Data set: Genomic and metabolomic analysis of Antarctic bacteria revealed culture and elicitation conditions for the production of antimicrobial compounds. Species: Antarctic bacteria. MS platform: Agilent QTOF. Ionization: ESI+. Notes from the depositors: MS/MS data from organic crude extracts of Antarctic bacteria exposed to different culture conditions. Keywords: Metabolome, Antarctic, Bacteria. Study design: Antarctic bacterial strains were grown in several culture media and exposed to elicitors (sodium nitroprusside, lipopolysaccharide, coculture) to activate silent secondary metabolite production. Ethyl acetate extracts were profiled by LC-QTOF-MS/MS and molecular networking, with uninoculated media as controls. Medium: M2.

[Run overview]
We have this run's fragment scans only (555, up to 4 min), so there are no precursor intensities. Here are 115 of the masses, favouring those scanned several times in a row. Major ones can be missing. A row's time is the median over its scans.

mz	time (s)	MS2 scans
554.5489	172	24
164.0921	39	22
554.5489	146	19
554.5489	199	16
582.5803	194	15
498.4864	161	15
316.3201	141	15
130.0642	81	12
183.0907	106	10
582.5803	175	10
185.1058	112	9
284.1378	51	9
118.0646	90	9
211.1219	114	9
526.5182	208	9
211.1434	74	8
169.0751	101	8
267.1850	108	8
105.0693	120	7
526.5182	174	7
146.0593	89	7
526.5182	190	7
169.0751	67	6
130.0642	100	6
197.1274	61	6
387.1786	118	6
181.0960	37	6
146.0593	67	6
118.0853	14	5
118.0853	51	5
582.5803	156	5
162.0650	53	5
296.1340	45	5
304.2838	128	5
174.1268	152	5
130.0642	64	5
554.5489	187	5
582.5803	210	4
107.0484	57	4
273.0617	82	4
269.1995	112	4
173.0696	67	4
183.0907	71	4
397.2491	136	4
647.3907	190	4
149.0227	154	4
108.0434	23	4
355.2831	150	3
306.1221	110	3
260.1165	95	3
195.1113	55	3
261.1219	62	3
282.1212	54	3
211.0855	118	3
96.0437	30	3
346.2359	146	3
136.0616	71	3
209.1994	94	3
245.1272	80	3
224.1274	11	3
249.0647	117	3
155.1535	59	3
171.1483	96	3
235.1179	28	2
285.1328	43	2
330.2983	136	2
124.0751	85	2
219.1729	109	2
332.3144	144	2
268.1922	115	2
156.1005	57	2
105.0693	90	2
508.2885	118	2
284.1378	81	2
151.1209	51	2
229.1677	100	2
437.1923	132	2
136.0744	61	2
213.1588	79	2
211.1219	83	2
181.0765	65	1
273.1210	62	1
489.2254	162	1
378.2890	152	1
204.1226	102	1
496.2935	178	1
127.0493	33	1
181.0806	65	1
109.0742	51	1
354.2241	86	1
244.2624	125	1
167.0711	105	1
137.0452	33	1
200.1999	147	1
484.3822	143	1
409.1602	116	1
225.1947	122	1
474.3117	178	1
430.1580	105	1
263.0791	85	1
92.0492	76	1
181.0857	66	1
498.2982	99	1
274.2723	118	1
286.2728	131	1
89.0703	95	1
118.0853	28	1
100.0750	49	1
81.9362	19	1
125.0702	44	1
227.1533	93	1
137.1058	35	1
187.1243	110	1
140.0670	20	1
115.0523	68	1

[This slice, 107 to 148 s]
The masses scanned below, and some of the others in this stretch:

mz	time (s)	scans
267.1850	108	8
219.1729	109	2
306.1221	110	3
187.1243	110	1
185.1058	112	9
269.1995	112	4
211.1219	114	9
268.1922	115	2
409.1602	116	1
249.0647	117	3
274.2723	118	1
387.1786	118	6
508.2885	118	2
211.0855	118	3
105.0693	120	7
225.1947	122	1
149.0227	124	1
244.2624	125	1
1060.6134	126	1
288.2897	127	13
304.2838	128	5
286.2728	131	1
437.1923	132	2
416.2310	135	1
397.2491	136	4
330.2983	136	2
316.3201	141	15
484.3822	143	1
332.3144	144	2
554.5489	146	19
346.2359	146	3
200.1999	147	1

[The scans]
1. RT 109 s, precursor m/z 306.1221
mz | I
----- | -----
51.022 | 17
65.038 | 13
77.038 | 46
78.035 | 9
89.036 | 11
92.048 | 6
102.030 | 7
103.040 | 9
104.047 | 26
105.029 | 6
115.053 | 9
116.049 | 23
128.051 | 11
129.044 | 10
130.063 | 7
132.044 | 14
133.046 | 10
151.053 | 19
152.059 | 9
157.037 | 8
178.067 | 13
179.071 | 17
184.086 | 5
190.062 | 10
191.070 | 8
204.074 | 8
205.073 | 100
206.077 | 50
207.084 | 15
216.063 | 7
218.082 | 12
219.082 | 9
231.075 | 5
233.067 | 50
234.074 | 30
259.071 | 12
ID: Formula candidates: C9H26NO6P2+ 0.24. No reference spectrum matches.

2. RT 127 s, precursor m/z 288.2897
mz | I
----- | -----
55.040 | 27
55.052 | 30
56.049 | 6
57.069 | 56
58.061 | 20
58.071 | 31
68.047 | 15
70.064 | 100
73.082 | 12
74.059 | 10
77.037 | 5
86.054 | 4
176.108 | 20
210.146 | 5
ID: Composition C17H38NO2+; not identified further. A better scan would help confirm this.
Peak assignments:
m/z 56.049 C3H6N+
m/z 57.069 C4H9+
m/z 70.064 C4H8N+
m/z 74.059 C3H8NO+

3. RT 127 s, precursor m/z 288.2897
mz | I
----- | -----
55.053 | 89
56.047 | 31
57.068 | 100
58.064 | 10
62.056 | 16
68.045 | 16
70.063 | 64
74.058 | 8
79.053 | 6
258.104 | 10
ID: Composition C17H38NO2+; not identified further. A better scan would help confirm this.
Peak assignments:
m/z 55.053 C4H7+
m/z 58.064 C3H8N+
m/z 70.063 C4H8N+
m/z 74.058 C3H8NO+
m/z 79.053 C6H7+

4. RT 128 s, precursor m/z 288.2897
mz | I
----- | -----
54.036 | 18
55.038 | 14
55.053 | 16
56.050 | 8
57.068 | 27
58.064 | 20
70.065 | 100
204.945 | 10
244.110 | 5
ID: Ion formula probably C17H38NO2+.
Chance of each structure for C17H34O2 [M+NH4]+:
Isopropyl myristate, CCCCCCCCCCCCCC(=O)OC(C)C, p=14%
Ethyl pentadecanoate, CCCCCCCCCCCCCCC(=O)OCC, p=3%
something else, p=83%
Peak assignments:
m/z 55.053 C4H7+
m/z 56.050 C3H6N+
m/z 58.064 C3H8N+
m/z 70.065 C4H8N+

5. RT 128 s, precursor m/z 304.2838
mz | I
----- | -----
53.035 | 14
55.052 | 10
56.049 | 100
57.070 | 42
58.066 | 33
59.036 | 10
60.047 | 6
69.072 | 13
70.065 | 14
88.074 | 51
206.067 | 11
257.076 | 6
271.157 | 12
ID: Ion C17H38NO3+, likely [M+H]+ of C17H37NO3; structure open.
Chance of each structure for C17H37NO3 [M+H]+:
N,N-bis(2-hydroxyethyl)tridecan-1-amine oxide, CCCCCCCCCCCCC[N+]([O-])(CCO)CCO, p=12%
CCCCCCCCCCCC[N+]([O-])(CCO)CCCO (in silico), p=3%
something else, p=85%
Peak assignments:
m/z 55.052 C4H7+
m/z 56.049 C3H6N+
m/z 57.070 C4H9+
m/z 58.066 C3H8N+
m/z 70.065 C4H8N+
m/z 88.074 C4H10NO+

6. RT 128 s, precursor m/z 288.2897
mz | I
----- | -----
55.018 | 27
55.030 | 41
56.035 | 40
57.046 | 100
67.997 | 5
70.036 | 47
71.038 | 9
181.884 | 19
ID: Composition C17H38NO2+; not identified further. A better scan would help confirm this. Much of the strong signal is not assigned to this ion.

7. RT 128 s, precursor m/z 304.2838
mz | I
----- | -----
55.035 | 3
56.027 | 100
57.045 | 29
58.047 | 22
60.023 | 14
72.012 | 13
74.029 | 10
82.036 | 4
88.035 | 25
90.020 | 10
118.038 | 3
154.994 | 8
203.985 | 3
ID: Composition C17H38NO3+; not identified further. A better scan would help confirm this. Much of the strong signal is not assigned to this ion.

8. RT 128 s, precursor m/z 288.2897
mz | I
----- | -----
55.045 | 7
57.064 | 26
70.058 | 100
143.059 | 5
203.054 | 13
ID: Ion formula probably C17H38NO2+. Much of the strong signal is not assigned to this ion.

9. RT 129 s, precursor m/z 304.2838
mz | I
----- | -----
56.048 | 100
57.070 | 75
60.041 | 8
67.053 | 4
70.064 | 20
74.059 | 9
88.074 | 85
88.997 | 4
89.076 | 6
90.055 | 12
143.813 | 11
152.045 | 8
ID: Ion C17H38NO3+, likely [M+H]+ of C17H37NO3; structure open.
Chance of each structure for C17H37NO3 [M+H]+:
N,N-bis(2-hydroxyethyl)tridecan-1-amine oxide, CCCCCCCCCCCCC[N+]([O-])(CCO)CCO, p=12%
CCCCCCCCCCCC[N+]([O-])(CCO)CCCO (in silico), p=3%
something else, p=85%
Peak assignments:
m/z 56.048 C3H6N+
m/z 57.070 C4H9+
m/z 67.053 C5H7+
m/z 70.064 C4H8N+
m/z 74.059 C3H8NO+
m/z 88.074 C4H10NO+
m/z 90.055 C3H8NO2+

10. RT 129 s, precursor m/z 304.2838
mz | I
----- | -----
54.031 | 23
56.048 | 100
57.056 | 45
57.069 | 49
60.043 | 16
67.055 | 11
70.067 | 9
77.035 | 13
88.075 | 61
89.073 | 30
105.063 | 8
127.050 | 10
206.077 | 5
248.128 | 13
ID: Ion formula probably C17H38NO3+.
Chance of each structure:
8-hydroxyheptadecanoic acid, CCCCCCCCCC(O)CCCCCCC(=O)O as [M+NH4]+, p=8%
3-[dodecyl(2-hydroxyethyl)amino]propane-1,2-diol, CCCCCCCCCCCCN(CCO)CC(O)CO as [M+H]+, p=5%
9-hydroxyheptadecanoic acid, CCCCCCCCC(O)CCCCCCCC(=O)O as [M+NH4]+ (in silico), p=3%
12-hydroxyheptadecanoic acid, CCCCCC(O)CCCCCCCCCCC(=O)O as [M+NH4]+, p=3%
something else, p=81%
Peak assignments:
m/z 56.048 C3H6N+
m/z 57.069 C4H9+
m/z 60.043 C2H6NO+
m/z 67.055 C5H7+
m/z 88.075 C4H10NO+

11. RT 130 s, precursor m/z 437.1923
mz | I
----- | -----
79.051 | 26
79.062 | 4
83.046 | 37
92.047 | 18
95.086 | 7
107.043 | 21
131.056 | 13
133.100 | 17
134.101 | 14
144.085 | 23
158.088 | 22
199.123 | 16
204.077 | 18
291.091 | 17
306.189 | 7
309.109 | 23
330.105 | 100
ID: Ion formula probably C24H30NaO6+. A better scan would help confirm this.
Chance of each structure for C24H30O6 [M+Na]+:
Eplerenone, COC(=O)C1CC2=CC(=O)CCC2(C)C23OC2CC2(C)C(CCC24CCC(=O)O4)C13, p=24%
something else, p=76%
Peak assignments:
m/z 83.046 C3H8NaO+
m/z 95.086 C7H11+
m/z 133.100 C10H13+

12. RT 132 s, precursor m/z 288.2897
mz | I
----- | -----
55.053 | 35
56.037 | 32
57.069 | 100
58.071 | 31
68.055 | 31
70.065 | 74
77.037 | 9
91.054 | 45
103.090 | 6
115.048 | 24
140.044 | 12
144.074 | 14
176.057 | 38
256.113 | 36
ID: Composition C17H38NO2+; not identified further.

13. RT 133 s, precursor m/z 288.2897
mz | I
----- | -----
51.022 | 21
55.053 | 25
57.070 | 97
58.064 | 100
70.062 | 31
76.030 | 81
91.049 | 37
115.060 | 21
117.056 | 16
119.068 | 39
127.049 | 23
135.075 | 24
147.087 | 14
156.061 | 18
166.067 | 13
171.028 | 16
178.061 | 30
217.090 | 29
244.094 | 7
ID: Ion formula probably C17H38NO2+.

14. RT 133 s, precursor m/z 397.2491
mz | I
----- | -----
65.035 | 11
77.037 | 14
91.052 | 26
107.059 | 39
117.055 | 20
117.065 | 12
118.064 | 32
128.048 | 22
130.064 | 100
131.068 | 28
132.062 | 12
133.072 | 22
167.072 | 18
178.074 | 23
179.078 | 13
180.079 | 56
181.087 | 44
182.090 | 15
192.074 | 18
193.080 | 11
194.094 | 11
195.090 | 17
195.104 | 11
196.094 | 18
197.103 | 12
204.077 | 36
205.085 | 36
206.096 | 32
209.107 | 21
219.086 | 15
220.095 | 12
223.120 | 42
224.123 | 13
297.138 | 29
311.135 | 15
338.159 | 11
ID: Formula candidates: C24H33N2O3+ 0.09. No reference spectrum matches.

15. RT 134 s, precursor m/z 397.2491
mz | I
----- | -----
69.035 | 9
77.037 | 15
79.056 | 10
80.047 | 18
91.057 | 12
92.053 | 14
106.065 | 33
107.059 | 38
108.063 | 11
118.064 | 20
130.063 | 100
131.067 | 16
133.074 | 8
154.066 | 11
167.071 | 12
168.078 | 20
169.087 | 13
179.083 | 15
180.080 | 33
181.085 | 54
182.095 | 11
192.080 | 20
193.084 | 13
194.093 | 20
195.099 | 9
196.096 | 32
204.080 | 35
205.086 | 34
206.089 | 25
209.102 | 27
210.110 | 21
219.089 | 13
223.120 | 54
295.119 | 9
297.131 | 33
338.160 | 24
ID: By mass alone: 106.065 C7H8N+, 69.035 C4H5O+. No confident formula. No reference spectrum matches.

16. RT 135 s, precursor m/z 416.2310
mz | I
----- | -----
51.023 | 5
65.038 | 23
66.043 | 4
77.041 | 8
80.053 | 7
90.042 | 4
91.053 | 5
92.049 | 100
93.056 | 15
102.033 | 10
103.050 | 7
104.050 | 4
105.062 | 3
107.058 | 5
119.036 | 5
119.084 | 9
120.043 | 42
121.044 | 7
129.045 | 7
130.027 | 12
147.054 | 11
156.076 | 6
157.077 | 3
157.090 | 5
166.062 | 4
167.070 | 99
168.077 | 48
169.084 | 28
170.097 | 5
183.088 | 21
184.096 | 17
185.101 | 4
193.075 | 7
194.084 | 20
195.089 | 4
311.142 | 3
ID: Ion C26H30N3O2+, likely [M+H]+ of C26H29N3O2; structure open.
Peak assignments:
m/z 51.023 C4H3+
m/z 65.038 C5H5+
m/z 91.053 C7H7+
m/z 92.049 C6H6N+
m/z 102.033 C7H4N+
m/z 103.050 C3H7N2O2+
m/z 104.050 C7H6N+
m/z 119.084 C9H11+
m/z 120.043 C7H6NO+
m/z 129.045 C8H5N2+
m/z 147.054 C8H7N2O+
m/z 156.076 C6H10N3O2+
m/z 170.097 C12H12N+
m/z 193.075 C13H9N2+

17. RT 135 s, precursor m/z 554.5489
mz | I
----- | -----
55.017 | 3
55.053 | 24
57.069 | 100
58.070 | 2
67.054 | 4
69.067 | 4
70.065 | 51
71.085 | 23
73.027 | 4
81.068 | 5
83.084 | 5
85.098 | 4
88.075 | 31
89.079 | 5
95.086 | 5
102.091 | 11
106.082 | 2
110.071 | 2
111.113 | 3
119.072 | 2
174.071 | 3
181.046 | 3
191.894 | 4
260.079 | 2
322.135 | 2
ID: Ion formula probably C35H72NO3+.
Peak assignments:
m/z 55.053 C4H7+
m/z 57.069 C4H9+
m/z 67.054 C5H7+
m/z 71.085 C5H11+
m/z 81.068 C6H9+
m/z 83.084 C6H11+
m/z 95.086 C7H11+

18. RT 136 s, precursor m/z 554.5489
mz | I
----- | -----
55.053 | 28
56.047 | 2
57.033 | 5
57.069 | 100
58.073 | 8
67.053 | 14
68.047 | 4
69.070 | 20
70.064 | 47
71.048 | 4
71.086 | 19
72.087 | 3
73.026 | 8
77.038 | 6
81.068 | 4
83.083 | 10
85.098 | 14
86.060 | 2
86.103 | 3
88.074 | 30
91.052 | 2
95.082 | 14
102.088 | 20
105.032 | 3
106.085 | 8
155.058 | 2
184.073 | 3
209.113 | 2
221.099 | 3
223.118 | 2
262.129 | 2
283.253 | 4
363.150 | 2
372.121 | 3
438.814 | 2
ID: Ion formula probably C35H72NO3+.
Peak assignments:
m/z 55.053 C4H7+
m/z 57.033 C3H5O+
m/z 57.069 C4H9+
m/z 67.053 C5H7+
m/z 69.070 C5H9+
m/z 71.086 C5H11+
m/z 77.038 C6H5+

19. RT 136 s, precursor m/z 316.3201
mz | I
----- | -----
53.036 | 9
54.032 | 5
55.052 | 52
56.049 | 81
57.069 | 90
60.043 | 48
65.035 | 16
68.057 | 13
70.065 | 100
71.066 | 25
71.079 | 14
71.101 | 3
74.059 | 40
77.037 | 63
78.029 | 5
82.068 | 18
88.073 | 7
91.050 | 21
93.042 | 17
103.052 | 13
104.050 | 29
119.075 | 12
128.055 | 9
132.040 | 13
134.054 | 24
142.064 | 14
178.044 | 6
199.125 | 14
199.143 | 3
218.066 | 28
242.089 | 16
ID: Ion formula probably C19H42NO2+.

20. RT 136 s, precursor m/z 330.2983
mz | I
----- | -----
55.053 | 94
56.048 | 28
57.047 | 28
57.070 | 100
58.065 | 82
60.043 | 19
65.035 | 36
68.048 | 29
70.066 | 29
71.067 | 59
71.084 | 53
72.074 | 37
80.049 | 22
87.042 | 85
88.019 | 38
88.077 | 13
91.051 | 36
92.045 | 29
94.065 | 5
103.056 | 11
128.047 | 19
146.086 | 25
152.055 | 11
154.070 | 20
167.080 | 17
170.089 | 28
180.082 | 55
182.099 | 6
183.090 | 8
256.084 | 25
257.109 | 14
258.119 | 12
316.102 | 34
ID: Ion formula probably C19H40NO3+.

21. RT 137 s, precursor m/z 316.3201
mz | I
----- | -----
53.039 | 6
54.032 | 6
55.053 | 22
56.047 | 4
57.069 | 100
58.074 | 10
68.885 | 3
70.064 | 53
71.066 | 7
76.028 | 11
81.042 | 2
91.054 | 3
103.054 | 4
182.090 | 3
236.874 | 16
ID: [M+H]+ of C19H41NO2; a weak lead is 2-[2-hydroxyethyl(pentadecyl)amino]ethanol, CCCCCCCCCCCCCCCN(CCO)CCO or something close to it.
Peak assignments:
m/z 53.039 C4H5+
m/z 55.053 C4H7+
m/z 57.069 C4H9+
m/z 70.064 C4H8N+

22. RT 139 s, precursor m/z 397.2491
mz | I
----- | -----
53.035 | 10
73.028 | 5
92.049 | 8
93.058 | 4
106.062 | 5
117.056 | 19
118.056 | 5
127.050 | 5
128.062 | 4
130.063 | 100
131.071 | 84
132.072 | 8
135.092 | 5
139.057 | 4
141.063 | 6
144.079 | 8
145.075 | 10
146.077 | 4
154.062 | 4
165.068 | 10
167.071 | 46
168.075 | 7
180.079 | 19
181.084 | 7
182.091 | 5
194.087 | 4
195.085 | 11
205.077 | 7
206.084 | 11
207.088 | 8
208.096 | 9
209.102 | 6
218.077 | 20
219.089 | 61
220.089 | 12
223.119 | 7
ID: By mass alone: 73.028 C3H5O2+. Formula candidates: C21H37N2O3S+ 0.10. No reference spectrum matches.

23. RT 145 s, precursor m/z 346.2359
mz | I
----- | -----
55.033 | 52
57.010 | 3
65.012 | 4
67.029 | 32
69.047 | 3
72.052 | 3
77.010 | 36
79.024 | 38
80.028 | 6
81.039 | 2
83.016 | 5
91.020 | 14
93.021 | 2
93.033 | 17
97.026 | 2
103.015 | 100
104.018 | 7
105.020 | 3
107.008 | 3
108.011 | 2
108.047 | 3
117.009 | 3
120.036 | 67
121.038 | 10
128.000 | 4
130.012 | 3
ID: Composition C21H32NO3+; not identified further. A better scan would help confirm this. Much of the strong signal is not assigned to this ion.

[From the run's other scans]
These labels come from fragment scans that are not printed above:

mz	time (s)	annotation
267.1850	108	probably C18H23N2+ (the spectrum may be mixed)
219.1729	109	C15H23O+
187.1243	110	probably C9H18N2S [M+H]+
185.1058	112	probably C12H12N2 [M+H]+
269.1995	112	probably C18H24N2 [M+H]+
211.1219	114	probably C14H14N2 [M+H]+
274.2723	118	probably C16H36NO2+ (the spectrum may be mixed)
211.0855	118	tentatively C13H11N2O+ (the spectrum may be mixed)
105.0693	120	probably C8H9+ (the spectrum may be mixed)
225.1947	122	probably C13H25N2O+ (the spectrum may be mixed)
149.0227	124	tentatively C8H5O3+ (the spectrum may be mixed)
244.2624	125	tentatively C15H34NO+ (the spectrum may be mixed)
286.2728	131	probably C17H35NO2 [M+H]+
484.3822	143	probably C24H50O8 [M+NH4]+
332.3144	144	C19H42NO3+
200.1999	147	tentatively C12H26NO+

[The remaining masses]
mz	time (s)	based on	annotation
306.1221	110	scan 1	unlabelled
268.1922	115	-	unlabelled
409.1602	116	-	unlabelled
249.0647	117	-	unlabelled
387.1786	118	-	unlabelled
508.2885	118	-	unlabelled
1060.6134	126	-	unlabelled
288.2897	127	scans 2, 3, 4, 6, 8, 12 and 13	probably C17H38NO2+
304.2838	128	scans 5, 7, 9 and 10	probably C17H37NO3 [M+H]+
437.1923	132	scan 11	tentatively C24H30NaO6+
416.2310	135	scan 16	probably C26H29N3O2 [M+H]+
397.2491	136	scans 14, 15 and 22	unlabelled
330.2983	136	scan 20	tentatively C19H40NO3+
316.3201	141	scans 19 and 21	tentatively 2-[2-hydroxyethyl(pentadecyl)amino]ethanol or an isomer, C19H41NO2 [M+H]+, usually a lab contaminant
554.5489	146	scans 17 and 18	tentatively C35H72NO3+
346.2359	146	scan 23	probably C21H32NO3+ (the spectrum may be mixed)